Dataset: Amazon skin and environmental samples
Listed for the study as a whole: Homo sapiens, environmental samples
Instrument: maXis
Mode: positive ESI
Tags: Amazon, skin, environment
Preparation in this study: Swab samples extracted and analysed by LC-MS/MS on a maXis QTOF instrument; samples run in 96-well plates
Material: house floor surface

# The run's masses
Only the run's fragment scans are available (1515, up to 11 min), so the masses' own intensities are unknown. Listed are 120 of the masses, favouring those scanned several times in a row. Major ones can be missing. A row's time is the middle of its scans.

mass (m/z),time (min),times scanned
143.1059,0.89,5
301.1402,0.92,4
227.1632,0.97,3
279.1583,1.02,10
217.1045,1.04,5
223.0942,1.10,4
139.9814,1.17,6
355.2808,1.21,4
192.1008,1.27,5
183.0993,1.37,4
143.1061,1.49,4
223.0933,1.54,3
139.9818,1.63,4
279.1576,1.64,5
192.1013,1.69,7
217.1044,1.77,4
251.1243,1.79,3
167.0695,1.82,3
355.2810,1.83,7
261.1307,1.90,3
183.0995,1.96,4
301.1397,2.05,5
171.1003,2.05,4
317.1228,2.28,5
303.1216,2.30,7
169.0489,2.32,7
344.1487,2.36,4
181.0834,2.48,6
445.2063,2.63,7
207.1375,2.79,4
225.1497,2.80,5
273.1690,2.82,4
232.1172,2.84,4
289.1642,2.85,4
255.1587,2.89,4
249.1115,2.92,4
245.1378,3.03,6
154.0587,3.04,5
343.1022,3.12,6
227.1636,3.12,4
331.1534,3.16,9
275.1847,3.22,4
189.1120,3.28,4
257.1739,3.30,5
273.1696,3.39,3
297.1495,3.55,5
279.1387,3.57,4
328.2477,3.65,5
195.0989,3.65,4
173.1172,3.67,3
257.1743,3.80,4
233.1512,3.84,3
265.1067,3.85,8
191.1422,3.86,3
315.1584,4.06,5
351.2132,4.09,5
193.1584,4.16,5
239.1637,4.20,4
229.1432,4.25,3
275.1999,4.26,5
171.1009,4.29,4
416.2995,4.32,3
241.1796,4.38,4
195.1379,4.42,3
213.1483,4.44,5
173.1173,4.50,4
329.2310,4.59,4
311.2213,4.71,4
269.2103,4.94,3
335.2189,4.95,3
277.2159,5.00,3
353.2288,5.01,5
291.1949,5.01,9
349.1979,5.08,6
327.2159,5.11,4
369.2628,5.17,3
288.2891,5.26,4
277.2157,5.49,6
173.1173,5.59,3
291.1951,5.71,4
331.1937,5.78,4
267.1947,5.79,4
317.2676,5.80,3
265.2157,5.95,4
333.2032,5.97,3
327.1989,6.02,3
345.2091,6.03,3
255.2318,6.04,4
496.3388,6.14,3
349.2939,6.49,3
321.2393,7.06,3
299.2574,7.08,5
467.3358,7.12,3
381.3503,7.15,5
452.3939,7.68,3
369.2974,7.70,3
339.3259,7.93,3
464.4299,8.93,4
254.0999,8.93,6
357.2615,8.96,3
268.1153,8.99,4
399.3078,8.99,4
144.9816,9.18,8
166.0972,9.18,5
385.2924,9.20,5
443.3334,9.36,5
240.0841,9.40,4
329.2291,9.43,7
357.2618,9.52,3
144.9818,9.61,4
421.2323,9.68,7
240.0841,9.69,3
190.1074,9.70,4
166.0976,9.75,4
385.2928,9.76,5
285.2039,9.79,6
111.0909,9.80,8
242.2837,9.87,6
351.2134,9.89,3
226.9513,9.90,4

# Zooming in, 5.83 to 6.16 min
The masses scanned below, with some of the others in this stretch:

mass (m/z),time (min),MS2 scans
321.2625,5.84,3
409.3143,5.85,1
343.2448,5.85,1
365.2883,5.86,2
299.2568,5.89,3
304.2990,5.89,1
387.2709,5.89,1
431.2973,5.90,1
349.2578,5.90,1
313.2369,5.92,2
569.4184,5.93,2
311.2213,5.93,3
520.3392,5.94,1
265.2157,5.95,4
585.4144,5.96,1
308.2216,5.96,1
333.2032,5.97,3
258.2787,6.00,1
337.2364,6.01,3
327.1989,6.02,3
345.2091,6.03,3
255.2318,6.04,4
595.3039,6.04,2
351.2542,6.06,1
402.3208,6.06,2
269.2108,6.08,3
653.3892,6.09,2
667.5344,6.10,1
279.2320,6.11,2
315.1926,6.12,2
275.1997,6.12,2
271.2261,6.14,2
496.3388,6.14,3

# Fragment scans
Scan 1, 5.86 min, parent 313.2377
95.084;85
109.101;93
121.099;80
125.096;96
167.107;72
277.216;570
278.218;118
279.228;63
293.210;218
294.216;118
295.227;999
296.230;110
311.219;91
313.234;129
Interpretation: Ion C18H33O4+, likely [M+H]+ of C18H32O4; structure open.
Annotated peaks:
  95.084: C7H11+
  109.101: C8H13+
  125.096: C8H13O+ loss of C10H20O3
  167.107: C10H15O2+ loss of C8H18O2
  277.216: C18H29O2+ loss of 2 H2O
  295.227: C18H31O3+ loss of H2O
  313.234: C18H33O4+ precursor

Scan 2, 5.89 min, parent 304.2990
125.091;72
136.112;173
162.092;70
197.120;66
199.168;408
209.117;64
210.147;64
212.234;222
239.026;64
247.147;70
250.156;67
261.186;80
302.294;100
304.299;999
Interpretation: Ion formula probably C21H38N+. This scan alone may not settle the call.

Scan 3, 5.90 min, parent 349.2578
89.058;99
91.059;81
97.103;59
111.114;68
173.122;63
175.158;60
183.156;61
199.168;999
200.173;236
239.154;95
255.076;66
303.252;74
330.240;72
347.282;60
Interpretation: Ion C18H37O6+, likely [M+H]+ of C18H36O6; structure open. This scan alone may not settle the call.
Ranked candidates for C18H36O6 [M+H]+:
  2-[2-[2-(2-hydroxyethoxy)ethoxy]ethoxy]ethyl decanoate, CCCCCCCCCC(=O)OCCOCCOCCOCCO 0.21
  12-[2-[2-(2-hydroxyethoxy)ethoxy]ethoxy]dodecanoic acid, O=C(O)CCCCCCCCCCCOCCOCCOCCO 0.15
  CCCCCCCCC(C=O)C(CO)OCCOCCOCCO 0.04
  none of these 0.60
Annotated peaks:
  199.168: C12H23O2+ loss of C6H14O4
  303.252: C17H35O4+ loss of CH2O2

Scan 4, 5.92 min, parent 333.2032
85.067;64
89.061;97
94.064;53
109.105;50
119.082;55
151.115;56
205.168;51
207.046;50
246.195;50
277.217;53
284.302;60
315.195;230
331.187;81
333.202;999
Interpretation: The ion is C18H30NaO4+. Another ion of the same compound would help confirm this.

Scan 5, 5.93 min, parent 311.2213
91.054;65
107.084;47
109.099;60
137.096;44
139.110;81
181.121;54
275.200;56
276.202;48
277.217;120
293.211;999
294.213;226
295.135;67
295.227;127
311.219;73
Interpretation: Ion C18H31O4+, likely [M+H]+ of C18H30O4; structure open.
Annotated peaks:
  91.054: C7H7+
  137.096: C9H13O+ loss of C9H18O3
  275.200: C18H27O2+ loss of 2 H2O
  293.211: C18H29O3+ loss of H2O
  311.219: C18H31O4+ precursor

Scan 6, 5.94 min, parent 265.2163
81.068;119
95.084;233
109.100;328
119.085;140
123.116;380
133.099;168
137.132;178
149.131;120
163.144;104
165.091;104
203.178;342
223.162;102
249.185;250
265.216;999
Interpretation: Ion formula probably C17H29O2+. This scan alone may not settle the call.

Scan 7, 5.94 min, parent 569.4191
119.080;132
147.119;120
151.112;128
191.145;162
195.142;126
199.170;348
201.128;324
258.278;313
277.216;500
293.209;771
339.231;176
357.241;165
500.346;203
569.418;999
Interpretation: No confident formula. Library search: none.

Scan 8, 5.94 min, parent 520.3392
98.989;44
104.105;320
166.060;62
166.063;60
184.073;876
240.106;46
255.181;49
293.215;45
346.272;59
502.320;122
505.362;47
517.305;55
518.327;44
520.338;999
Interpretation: Probably LPC 18:2, C26H50NO7P, as [M+H]+.
Annotated peaks:
  166.063: C5H13NO3P+
  184.073: C5H15NO4P+
  520.338: C26H51NO7P+ precursor

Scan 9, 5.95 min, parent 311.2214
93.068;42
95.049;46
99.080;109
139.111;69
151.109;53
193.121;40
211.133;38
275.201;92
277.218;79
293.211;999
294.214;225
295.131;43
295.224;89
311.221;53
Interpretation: Ion C18H31O4+, likely [M+H]+ of C18H30O4; structure open.
Annotated peaks:
  95.049: C6H7O+
  99.080: C6H11O+
  275.201: C18H27O2+ loss of 2 H2O
  293.211: C18H29O3+ loss of H2O
  311.221: C18H31O4+ precursor

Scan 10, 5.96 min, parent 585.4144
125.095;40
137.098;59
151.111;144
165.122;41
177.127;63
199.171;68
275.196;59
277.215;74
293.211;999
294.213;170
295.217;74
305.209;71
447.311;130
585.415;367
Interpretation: Ion formula probably C36H57O6+.
Annotated peaks:
  125.095: C8H13O+
  151.111: C10H15O+
  177.127: C12H17O+
  277.215: C18H29O2+
  293.211: C18H29O3+
  447.311: C27H43O5+ loss of C9H14O
  585.415: C36H57O6+ precursor

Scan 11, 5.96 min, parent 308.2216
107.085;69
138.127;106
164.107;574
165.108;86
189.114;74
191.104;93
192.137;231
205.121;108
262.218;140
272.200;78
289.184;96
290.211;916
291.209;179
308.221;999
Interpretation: The ion is C18H30NO3+.
Annotated peaks:
  107.085: C8H11+
  138.127: C9H16N+ loss of C9H14O3
  164.107: C10H14NO+ loss of C8H16O2
  205.121: C13H17O2+ loss of C5H13NO
  262.218: C17H28NO+ loss of CH2O2
  272.200: C18H26NO+ loss of 2 H2O
  290.211: C18H28NO2+ loss of H2O
  308.221: C18H30NO3+ precursor

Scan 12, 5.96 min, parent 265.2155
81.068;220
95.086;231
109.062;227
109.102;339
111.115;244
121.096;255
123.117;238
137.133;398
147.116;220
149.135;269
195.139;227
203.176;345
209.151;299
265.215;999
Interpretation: Ion formula probably C17H29O2+.

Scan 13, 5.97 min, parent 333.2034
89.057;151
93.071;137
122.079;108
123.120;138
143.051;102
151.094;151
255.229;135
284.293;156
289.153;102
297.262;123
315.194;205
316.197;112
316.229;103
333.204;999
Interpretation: Elutes with scan 5, and together they fit one molecule, C18H30O4, as [M+H]+ there and [M+Na]+ here. That would make the ion C18H30NaO4+.

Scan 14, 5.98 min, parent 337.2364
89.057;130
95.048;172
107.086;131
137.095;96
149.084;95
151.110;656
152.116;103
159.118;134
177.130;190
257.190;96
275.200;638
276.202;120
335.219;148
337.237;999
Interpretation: Ion formula probably C20H33O4+.

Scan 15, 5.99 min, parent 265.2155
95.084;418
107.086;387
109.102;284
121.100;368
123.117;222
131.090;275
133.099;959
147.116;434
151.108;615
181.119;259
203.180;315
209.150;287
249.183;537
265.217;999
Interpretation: Ion formula probably C17H29O2+. This scan alone may not settle the call. Some main peaks are unassigned, so the spectrum may be mixed.

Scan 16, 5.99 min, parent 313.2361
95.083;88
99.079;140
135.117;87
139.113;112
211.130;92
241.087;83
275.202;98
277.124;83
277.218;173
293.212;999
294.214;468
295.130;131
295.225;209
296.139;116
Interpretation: Ion formula probably C18H33O4+.

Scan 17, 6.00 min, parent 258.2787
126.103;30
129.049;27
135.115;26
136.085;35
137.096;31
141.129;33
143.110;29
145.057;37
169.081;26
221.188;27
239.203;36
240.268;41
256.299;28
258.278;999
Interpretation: Ion formula probably C16H36NO+. This scan alone may not settle the call.

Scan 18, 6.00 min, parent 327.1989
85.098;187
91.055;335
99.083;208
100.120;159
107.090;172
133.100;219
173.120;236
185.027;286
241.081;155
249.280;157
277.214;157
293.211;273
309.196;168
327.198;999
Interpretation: Ion formula probably C18H31O3S+. Some main peaks are unassigned, so the spectrum may be mixed.

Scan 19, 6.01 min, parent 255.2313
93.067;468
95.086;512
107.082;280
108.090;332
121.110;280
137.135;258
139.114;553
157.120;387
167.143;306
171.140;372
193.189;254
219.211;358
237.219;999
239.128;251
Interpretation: The ion is C16H31O2+. Some main peaks are unassigned, so the spectrum may be mixed.

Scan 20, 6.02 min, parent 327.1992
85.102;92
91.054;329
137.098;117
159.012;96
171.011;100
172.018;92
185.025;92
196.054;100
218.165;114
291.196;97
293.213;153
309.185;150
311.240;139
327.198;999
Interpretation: Ion formula probably C18H31O3S+. This scan alone may not settle the call.

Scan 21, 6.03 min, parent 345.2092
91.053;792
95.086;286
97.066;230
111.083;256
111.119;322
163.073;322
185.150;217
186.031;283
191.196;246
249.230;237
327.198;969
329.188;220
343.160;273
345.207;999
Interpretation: Ion formula probably C18H33O4S+. May be an in-source fragment. Some main peaks are unassigned, so the spectrum may be mixed.

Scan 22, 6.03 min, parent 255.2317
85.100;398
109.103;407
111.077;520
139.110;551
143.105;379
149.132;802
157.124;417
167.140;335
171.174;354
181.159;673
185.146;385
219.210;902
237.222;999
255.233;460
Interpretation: The ion is C16H31O2+. Some main peaks are unassigned, so the spectrum may be mixed.

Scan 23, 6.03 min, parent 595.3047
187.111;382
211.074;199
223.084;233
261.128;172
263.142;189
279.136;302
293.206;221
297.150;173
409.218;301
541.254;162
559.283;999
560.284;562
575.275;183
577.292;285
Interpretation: Losses from the precursor: H2O to 577.292, 2 H2O to 559.283. No confident formula. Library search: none.

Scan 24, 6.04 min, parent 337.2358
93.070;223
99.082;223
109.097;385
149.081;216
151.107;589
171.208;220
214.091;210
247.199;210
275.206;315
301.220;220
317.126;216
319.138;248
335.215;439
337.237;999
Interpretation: Ion formula probably C20H33O4+. This scan alone may not settle the call. Some main peaks are unassigned, so the spectrum may be mixed.

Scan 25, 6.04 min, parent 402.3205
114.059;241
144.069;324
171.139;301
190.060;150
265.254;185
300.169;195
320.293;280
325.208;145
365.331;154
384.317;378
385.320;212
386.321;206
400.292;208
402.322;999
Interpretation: Ion formula probably C22H44NO5+. This scan alone may not settle the call.

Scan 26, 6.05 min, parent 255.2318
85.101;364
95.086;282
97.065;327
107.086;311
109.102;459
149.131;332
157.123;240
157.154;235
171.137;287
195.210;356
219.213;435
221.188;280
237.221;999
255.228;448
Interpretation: Ion C16H31O2+, likely [M+H]+ of C16H30O2; structure open.

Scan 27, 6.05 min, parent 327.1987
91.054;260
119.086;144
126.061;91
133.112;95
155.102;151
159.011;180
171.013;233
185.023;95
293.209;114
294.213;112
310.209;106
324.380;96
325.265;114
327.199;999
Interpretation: Ion formula probably C18H31O3S+. May be an in-source fragment.

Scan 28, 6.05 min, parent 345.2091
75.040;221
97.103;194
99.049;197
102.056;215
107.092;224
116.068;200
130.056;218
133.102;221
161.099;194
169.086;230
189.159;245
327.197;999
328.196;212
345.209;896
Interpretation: Losses from the precursor: H2O to 327.197. Low-mass fragments fit 133.102 C10H13+, 102.056 C4H8NO2+. No confident formula. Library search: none.

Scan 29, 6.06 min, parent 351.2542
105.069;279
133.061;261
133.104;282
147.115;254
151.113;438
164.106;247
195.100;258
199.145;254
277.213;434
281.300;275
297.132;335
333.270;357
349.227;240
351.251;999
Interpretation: Ion formula probably C21H35O4+. This scan alone may not settle the call. Some main peaks are unassigned, so the spectrum may be mixed.

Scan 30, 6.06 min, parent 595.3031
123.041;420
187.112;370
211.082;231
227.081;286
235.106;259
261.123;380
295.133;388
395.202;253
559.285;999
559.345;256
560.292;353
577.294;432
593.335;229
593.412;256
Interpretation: Losses from the precursor: H2O to 577.294. Ranked ion formulas (unconfirmed): C28H48N2NaO8S+, score 0.09. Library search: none.

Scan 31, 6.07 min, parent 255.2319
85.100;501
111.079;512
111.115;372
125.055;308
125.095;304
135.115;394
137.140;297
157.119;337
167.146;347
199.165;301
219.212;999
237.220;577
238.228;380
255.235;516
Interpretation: Losses from the precursor: H2O to 237.220. Low-mass fragments fit 85.100 C6H13+. No confident formula. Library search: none.

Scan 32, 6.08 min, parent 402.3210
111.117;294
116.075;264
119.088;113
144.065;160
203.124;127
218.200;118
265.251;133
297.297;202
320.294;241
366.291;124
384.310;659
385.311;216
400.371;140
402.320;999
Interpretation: Ion formula probably C22H44NO5+.

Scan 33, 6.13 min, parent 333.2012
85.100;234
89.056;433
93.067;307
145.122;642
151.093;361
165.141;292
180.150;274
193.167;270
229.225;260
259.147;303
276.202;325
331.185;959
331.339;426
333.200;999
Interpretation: Elutes with scan 5, and together they fit one molecule, C18H30O4, as [M+H]+ there and [M+Na]+ here. From this scan alone: Low-mass fragments fit 85.100 C6H13+. No confident formula. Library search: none.

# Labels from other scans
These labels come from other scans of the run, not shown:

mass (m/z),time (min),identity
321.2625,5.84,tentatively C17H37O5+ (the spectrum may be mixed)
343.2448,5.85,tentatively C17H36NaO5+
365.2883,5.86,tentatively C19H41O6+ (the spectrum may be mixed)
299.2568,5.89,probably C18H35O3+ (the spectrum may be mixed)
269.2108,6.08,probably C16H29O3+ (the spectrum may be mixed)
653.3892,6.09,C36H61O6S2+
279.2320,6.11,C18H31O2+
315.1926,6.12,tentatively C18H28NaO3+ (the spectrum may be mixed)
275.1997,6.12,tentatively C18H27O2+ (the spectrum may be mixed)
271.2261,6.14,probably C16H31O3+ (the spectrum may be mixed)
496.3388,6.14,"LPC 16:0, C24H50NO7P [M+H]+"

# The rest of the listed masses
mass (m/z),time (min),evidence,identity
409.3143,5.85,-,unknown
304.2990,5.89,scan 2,tentatively C21H38N+
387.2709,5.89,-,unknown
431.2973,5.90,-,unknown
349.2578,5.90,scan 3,probably C18H36O6 [M+H]+
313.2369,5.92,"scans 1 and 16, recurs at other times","probably C18H32O4 [M+H]+ (perhaps background, or a peak's tail)"
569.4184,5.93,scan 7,unknown
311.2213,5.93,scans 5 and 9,probably C18H30O4 [M+H]+
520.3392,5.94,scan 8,"likely LPC 18:2, C26H50NO7P [M+H]+"
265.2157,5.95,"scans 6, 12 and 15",tentatively C17H29O2+
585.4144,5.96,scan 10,tentatively C36H57O6+
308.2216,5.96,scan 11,C18H30NO3+
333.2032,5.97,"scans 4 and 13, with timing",probably [M+Na]+ of the molecule that gives 311.2213 (C18H30O4)
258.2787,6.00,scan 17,tentatively C16H36NO+
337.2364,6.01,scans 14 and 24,tentatively C20H33O4+
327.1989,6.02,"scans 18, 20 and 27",tentatively C18H31O3S+ (the spectrum may be mixed)
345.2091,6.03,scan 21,tentatively C18H33O4S+ (the spectrum may be mixed)
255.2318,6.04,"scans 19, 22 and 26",probably C16H30O2 [M+H]+
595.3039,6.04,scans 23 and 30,unknown
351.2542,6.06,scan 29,tentatively C21H35O4+ (the spectrum may be mixed)
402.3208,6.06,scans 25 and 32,tentatively C22H44NO5+
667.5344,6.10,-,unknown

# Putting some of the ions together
- At 5.93 min, 2 masses probably come from one molecule, C18H30O4: 311.2213 [M+H]+ and 333.2032 [M+Na]+.